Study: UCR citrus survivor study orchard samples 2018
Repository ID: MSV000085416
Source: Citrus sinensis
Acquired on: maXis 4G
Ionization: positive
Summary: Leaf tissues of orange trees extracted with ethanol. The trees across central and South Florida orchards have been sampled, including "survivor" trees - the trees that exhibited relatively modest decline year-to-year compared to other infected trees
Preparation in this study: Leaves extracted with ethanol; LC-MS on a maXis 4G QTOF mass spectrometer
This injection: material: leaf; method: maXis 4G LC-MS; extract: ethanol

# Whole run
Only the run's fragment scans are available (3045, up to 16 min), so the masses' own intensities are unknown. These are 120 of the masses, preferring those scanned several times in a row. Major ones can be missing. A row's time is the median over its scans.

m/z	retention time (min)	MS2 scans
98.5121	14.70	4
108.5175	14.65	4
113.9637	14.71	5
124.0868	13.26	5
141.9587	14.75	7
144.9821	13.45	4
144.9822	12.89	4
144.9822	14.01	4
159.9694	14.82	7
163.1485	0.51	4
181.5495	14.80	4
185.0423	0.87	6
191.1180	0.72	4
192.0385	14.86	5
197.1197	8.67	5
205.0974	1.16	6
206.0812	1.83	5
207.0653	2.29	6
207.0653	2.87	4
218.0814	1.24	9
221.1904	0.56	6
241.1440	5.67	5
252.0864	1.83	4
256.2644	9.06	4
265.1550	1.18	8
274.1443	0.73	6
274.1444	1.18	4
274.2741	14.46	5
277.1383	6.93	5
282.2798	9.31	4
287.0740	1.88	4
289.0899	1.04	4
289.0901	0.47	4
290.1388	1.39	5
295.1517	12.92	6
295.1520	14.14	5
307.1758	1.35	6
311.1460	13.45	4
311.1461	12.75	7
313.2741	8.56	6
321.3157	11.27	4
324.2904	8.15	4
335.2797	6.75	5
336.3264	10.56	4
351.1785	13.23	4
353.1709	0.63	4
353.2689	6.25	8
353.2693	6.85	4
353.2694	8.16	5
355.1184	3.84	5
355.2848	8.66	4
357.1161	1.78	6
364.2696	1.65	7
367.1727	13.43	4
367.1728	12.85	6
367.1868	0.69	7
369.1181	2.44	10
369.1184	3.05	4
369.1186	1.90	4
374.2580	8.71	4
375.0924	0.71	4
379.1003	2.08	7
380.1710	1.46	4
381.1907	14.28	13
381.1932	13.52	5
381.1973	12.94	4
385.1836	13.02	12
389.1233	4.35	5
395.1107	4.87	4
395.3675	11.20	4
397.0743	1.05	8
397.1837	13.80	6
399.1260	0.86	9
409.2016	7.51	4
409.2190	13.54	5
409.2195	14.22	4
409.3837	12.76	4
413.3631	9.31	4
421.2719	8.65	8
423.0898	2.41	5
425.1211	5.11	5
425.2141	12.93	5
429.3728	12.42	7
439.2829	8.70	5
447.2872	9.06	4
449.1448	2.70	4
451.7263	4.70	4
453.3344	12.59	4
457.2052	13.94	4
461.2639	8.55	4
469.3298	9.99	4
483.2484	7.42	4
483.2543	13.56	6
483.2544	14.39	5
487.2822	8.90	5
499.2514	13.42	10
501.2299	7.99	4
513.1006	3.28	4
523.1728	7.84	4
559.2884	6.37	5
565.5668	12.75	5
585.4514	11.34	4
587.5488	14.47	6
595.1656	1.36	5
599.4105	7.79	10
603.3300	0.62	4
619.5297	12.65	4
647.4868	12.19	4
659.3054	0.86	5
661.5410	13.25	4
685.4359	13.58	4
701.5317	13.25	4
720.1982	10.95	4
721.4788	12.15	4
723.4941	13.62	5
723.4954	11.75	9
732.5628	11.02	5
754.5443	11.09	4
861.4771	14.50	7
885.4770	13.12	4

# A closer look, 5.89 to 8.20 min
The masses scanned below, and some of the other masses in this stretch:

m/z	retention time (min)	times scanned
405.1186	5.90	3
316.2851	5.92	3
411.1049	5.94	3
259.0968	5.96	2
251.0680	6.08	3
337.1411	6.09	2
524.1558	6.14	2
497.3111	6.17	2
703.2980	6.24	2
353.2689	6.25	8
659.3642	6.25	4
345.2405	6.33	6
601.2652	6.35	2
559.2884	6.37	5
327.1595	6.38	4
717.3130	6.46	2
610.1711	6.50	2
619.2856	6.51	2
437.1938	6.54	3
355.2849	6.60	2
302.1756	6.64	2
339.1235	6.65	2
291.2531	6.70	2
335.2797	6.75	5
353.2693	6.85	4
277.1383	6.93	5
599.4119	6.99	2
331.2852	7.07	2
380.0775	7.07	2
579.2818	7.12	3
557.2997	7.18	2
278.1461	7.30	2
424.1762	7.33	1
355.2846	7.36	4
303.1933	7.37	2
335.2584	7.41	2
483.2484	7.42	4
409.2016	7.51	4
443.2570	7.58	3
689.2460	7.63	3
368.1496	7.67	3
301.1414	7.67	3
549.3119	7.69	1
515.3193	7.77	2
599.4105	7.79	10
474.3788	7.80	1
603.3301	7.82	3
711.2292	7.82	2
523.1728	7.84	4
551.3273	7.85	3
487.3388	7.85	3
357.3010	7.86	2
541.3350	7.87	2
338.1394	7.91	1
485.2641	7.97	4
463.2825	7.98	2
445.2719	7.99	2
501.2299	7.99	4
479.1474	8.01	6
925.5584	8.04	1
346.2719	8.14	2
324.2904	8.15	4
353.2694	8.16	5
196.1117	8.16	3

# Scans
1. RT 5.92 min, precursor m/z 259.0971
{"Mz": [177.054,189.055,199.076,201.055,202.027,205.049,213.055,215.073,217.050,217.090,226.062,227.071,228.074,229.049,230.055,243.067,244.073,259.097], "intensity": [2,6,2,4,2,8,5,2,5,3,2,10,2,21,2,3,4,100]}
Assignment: C15H15O4+; most likely C15H14O4 as [M+H]+. No structure assigned.
Candidates for C15H14O4 [M+H]+, with the chance of each: Xanthoxyletin, COc1c2c(cc3oc(=O)ccc13)OC(C)(C)C=C2, p=0.24 | 5-Methoxyseselin, COc1cc2c(c3oc(=O)ccc13)C=CC(C)(C)O2, p=0.07 | something else, p=0.69
Peak assignments: 177.054 C10H9O3+ | 189.055 C11H9O3+ | 201.055 C12H9O3+ | 202.027 C11H6O4+• | 205.049 C11H9O4+ | 213.055 C13H9O3+ | 229.049 C13H9O4+ | 244.073 C14H12O4+• | 259.097 precursor

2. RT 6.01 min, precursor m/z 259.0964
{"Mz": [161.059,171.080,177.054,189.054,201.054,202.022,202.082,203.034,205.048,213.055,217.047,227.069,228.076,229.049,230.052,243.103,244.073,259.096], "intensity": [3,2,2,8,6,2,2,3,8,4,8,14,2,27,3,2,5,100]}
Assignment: C15H15O4+; most likely C15H14O4 as [M+H]+. No structure assigned.
Candidates for C15H14O4 [M+H]+, with the chance of each: Xanthoxyletin, COc1c2c(cc3oc(=O)ccc13)OC(C)(C)C=C2, p=0.24 | 5-Methoxyseselin, COc1cc2c(c3oc(=O)ccc13)C=CC(C)(C)O2, p=0.07 | something else, p=0.69
Peak assignments: 161.059 C10H9O2+ | 171.080 C12H11O+ | 177.054 C10H9O3+ | 189.054 C11H9O3+ | 201.054 C12H9O3+ | 203.034 C11H7O4+ | 213.055 C13H9O3+ | 227.069 C14H11O3+ | 229.049 C13H9O4+ | 244.073 C14H12O4+• | 259.096 precursor

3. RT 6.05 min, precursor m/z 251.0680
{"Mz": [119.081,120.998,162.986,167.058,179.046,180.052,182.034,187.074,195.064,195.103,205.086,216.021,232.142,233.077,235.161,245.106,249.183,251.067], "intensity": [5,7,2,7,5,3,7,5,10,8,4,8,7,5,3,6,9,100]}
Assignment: The ion is C14H12NaO3+. This ion alone may not settle the call.

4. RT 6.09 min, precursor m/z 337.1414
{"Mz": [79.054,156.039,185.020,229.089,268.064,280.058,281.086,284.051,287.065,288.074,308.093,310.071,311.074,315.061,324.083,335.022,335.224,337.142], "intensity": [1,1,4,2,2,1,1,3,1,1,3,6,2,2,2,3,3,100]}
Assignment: Ion formula probably C19H22NaO4+. This scan alone may not settle the call.

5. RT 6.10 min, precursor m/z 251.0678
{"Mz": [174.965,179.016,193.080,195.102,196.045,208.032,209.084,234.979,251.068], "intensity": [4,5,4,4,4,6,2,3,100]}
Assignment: The ion is C14H12NaO3+. This ion alone may not settle the call.

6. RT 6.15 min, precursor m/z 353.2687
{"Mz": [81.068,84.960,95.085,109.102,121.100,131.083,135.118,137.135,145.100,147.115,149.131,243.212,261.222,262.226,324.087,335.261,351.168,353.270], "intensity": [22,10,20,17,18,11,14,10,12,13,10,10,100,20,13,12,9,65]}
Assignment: The ion is C21H37O4+. This scan alone may not settle the call.

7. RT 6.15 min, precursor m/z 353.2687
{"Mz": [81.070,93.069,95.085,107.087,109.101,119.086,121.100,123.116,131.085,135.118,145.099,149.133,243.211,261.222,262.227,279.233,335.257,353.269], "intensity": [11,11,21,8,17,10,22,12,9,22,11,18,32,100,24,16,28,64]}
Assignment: The ion is C21H37O4+. Class: Fatty Acyls.
Peak assignments: 81.070 C6H9+ | 95.085 C7H11+ | 109.101 C8H13+ | 119.086 C9H11+ | 131.085 C10H11+ | 135.118 C10H15+ | 149.133 C11H17+ | 243.211 C18H27+ | 261.222 C18H29O+ | 335.257 C21H35O3+ | 353.269 precursor

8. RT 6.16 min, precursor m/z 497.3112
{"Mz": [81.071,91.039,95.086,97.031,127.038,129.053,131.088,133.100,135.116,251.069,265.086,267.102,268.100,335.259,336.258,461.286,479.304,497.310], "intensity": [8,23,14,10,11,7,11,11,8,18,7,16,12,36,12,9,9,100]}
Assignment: The ion is C27H45O8+.

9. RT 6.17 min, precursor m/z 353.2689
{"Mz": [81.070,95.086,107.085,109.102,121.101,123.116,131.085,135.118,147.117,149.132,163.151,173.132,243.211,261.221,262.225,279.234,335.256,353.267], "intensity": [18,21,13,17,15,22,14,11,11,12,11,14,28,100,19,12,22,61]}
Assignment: The ion is C21H37O4+. Class: Fatty Acyls.
Peak assignments: 81.070 C6H9+ | 95.086 C7H11+ | 107.085 C8H11+ | 121.101 C9H13+ | 123.116 C9H15+ | 131.085 C10H11+ | 147.117 C11H15+ | 149.132 C11H17+ | 173.132 C13H17+ | 243.211 C18H27+ | 261.221 C18H29O+ | 353.267 precursor

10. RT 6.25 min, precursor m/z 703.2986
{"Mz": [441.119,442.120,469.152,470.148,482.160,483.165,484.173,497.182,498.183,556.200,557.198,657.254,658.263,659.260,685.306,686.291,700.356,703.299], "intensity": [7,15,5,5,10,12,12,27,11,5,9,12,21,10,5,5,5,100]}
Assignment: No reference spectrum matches. Candidate ion formulas, none certain: C38H44FN4O6S+ 0.84. The first would be C38H43FN4O6S as [M+H]+. Under C38H44FN4O6S+: peaks explained: 659.260 C37H40FN2O6S+, 657.254 C36H38FN4O5S+, 557.198 C33H33O6S+, 484.173 C30H27FNO2S+, 482.160 C29H24NO6+, 442.120 C25H17FN3O4+. Losses from the precursor: C2H6O to 657.254.

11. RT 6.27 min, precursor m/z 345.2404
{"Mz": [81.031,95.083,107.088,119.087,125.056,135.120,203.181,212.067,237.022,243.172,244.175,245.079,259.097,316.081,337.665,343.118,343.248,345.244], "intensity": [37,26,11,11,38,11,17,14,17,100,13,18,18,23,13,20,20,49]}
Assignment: Ion formula probably C20H34NaO3+.

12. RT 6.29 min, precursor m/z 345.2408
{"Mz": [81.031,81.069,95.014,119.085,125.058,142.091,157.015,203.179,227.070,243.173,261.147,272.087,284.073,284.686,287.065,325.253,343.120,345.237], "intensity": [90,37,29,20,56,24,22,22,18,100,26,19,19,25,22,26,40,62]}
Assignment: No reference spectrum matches. Formula: undetermined. Low-mass fragments fit 119.085 C9H11+.

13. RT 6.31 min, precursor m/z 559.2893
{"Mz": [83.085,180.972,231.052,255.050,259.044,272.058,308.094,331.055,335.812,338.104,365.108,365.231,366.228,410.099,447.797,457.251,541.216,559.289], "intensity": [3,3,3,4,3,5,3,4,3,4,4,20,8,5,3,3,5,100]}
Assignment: Ion formula probably C29H44NaO9+. This scan alone may not settle the call.

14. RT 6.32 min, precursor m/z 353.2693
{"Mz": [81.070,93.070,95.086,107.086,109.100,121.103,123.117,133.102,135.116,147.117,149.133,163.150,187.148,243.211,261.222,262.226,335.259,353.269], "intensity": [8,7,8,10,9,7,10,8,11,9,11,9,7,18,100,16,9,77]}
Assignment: The ion is C21H37O4+. Class: Fatty Acyls.
Peak assignments: 81.070 C6H9+ | 93.070 C7H9+ | 95.086 C7H11+ | 107.086 C8H11+ | 109.100 C8H13+ | 123.117 C9H15+ | 135.116 C10H15+ | 147.117 C11H15+ | 149.133 C11H17+ | 187.148 C14H19+ | 243.211 C18H27+ | 261.222 C18H29O+ | 353.269 precursor

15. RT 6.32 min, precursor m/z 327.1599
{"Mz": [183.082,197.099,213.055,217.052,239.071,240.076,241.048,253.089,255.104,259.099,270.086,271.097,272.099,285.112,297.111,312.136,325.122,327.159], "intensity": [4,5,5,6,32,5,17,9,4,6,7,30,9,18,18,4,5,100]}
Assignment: The ion is C20H23O4+. This scan alone may not settle the call.

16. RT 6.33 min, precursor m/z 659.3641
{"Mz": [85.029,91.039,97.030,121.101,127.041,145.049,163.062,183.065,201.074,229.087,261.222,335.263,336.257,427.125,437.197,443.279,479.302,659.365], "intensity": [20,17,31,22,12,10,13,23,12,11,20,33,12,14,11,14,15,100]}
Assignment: Ion formula probably C33H55O13+.

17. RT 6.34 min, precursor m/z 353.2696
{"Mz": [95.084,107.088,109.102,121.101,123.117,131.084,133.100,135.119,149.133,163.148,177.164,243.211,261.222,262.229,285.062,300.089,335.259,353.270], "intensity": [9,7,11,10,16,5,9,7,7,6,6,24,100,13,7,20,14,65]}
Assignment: Probably MG 18:3, C21H36O4, as [M+H]+.
Peak assignments: 95.084 C7H11+ | 109.102 C8H13+ | 121.101 C9H13+ | 123.117 C9H15+ | 133.100 C10H13+ | 149.133 C11H17+ | 163.148 C12H19+ | 177.164 C13H21+ | 243.211 C18H27+ | 261.222 C18H29O+ | 262.229 C18H30O+• | 335.259 C21H35O3+ | 353.270 precursor

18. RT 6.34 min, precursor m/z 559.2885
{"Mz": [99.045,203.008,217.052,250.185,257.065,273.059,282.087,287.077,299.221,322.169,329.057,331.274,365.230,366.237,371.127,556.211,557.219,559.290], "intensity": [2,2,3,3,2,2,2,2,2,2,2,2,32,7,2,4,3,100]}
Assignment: Ion formula probably C29H44NaO9+. This scan alone may not settle the call.
Candidates for C29H44O9 [M+Na]+, with the chance of each: CCC(C)C(=O)OC1CCC2(CO2)C2(COC(C)=O)C(OC(C)=O)CC(C)C(C)(C3CC4CCOC4O3)C12, p=0.10 | Ajubractin C, CCC(C)C(=O)OC1CCC2C(C)(C3CC4CCOC4O3)C(C)CC(OC(C)=O)C2(COC(C)=O)C12CO2, p=0.07 | something else, p=0.83
Peak assignments: 99.045 C5H7O2+ | 257.065 C11H13O7+ | 273.059 C11H13O8+ | 299.221 C17H31O4+ | 365.230 C19H34NaO5+ | 559.290 precursor

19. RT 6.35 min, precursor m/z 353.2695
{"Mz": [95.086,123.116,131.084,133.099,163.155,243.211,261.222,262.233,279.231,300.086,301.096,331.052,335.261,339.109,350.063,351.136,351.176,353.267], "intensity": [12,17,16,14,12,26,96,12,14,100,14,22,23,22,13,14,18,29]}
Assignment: Ion formula probably C21H37O4+. Much of the strong signal is not assigned to this ion.

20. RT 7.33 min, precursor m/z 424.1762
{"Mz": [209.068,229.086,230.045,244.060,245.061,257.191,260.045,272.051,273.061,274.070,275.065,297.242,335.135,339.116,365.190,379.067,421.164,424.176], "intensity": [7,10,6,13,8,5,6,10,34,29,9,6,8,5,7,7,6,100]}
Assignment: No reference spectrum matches. Formula: undetermined.

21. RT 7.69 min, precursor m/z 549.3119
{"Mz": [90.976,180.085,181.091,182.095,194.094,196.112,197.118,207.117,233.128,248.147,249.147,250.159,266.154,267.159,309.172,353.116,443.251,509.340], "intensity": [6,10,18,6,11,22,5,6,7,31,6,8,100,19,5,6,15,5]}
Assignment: Ion formula probably C36H41N2O3+.
Peak assignments: 194.094 C11H14O3+• | 196.112 C14H14N+ | 207.117 C16H15+ | 233.128 C13H17N2O2+ | 250.159 C18H20N+ | 266.154 C18H20NO+ | 353.116 C24H17O3+

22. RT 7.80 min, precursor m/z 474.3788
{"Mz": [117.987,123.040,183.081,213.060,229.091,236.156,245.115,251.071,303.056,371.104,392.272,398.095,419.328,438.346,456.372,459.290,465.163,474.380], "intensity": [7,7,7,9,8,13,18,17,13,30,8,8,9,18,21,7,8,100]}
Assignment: Ion formula probably C26H52NO6+. This scan alone may not settle the call.

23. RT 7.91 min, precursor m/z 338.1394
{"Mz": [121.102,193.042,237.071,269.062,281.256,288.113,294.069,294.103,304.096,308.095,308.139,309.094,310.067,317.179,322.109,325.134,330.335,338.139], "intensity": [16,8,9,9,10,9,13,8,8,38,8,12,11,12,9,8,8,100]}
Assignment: Ion formula probably C20H20NO4+.

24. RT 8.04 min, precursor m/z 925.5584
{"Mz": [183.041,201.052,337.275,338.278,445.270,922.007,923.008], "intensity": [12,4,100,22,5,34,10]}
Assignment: C46H87O14P2+; most likely C23H43O7P as [2M+H]+. No structure assigned. This ion alone may not settle the call.
Peak assignments: 183.041 C5H12O5P+ | 201.052 C5H14O6P+ | 337.275 C21H37O3+ | 445.270 C23H42O6P+

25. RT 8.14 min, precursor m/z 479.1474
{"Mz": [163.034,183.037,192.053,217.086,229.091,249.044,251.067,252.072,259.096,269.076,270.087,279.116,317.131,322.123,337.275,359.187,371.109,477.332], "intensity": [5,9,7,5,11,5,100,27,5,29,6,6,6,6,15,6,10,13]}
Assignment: The ion is C28H24NaO6+. This scan alone may not settle the call.

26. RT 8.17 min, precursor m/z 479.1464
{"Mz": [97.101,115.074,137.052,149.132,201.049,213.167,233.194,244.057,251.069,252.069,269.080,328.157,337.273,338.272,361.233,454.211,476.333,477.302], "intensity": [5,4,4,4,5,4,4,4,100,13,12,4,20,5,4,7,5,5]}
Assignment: The ion is C28H24NaO6+. This scan alone may not settle the call.

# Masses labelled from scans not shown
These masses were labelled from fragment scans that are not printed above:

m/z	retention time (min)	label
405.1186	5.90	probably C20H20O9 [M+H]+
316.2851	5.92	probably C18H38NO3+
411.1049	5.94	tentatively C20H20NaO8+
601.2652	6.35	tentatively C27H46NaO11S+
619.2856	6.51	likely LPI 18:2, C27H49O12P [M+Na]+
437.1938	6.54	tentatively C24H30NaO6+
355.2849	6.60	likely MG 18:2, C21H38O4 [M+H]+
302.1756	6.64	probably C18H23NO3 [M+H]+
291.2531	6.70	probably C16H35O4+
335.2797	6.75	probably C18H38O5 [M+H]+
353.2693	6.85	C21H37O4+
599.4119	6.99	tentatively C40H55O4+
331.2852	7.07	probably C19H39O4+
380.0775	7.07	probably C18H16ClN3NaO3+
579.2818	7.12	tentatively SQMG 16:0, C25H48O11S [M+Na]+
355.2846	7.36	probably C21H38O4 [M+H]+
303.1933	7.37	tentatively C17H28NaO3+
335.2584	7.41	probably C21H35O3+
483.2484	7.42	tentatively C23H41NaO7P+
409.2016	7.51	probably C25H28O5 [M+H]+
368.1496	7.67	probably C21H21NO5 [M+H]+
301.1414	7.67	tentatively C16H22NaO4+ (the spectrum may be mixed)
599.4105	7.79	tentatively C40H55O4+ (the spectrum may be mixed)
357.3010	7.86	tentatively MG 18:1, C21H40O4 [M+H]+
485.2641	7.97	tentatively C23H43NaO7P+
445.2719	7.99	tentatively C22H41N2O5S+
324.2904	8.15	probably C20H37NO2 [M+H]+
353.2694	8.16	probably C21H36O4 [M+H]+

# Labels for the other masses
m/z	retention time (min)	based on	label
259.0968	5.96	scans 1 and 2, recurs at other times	probably C15H14O4 [M+H]+ (perhaps background, or a peak's tail)
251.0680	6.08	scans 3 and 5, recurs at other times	probably C14H12NaO3+ (perhaps background, or a peak's tail)
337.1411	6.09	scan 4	tentatively C19H22NaO4+
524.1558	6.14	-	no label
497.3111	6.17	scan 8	probably C27H45O8+
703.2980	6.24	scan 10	no label
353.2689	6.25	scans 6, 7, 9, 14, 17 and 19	likely MG 18:3, C21H36O4 [M+H]+
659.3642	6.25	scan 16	tentatively C33H55O13+
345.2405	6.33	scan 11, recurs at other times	tentatively C20H34NaO3+ (perhaps background, or a peak's tail)
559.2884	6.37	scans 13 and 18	tentatively C29H44NaO9+
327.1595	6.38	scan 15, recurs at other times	probably C20H23O4+ (perhaps background, or a peak's tail)
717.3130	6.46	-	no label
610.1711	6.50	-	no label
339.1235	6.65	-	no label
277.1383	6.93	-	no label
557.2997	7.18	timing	probably [M+H]+ of the molecule that gives 579.2818 (tentatively SQMG 16:0)
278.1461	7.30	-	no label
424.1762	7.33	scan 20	no label
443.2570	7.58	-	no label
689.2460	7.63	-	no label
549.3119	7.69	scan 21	tentatively C36H41N2O3+
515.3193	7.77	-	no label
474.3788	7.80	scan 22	tentatively C26H52NO6+
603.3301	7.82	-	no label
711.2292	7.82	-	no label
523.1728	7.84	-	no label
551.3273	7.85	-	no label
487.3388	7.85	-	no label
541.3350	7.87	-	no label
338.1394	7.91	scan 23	tentatively C20H20NO4+
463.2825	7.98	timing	probably [M+H]+ of the molecule that gives 925.5584 (C23H43O7P)
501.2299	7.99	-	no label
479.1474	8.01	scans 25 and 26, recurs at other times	probably C28H24NaO6+ (perhaps background, or a peak's tail)
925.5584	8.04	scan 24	probably C23H43O7P [2M+H]+
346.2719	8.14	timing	probably [M+Na]+ of the molecule that gives 324.2904 (C20H37NO2)
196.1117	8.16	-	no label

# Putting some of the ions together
- At 7.12 min, 2 masses probably come from one molecule, tentatively SQMG 16:0 (C25H48O11S): 579.2818 [M+Na]+ and 557.2997 [M+H]+.
- At 8.04 min, 2 masses probably come from one molecule, C23H43O7P: 925.5584 [2M+H]+ and 463.2825 [M+H]+.
- At 8.15 min, 2 masses probably come from one molecule, C20H37NO2: 324.2904 [M+H]+ and 346.2719 [M+Na]+.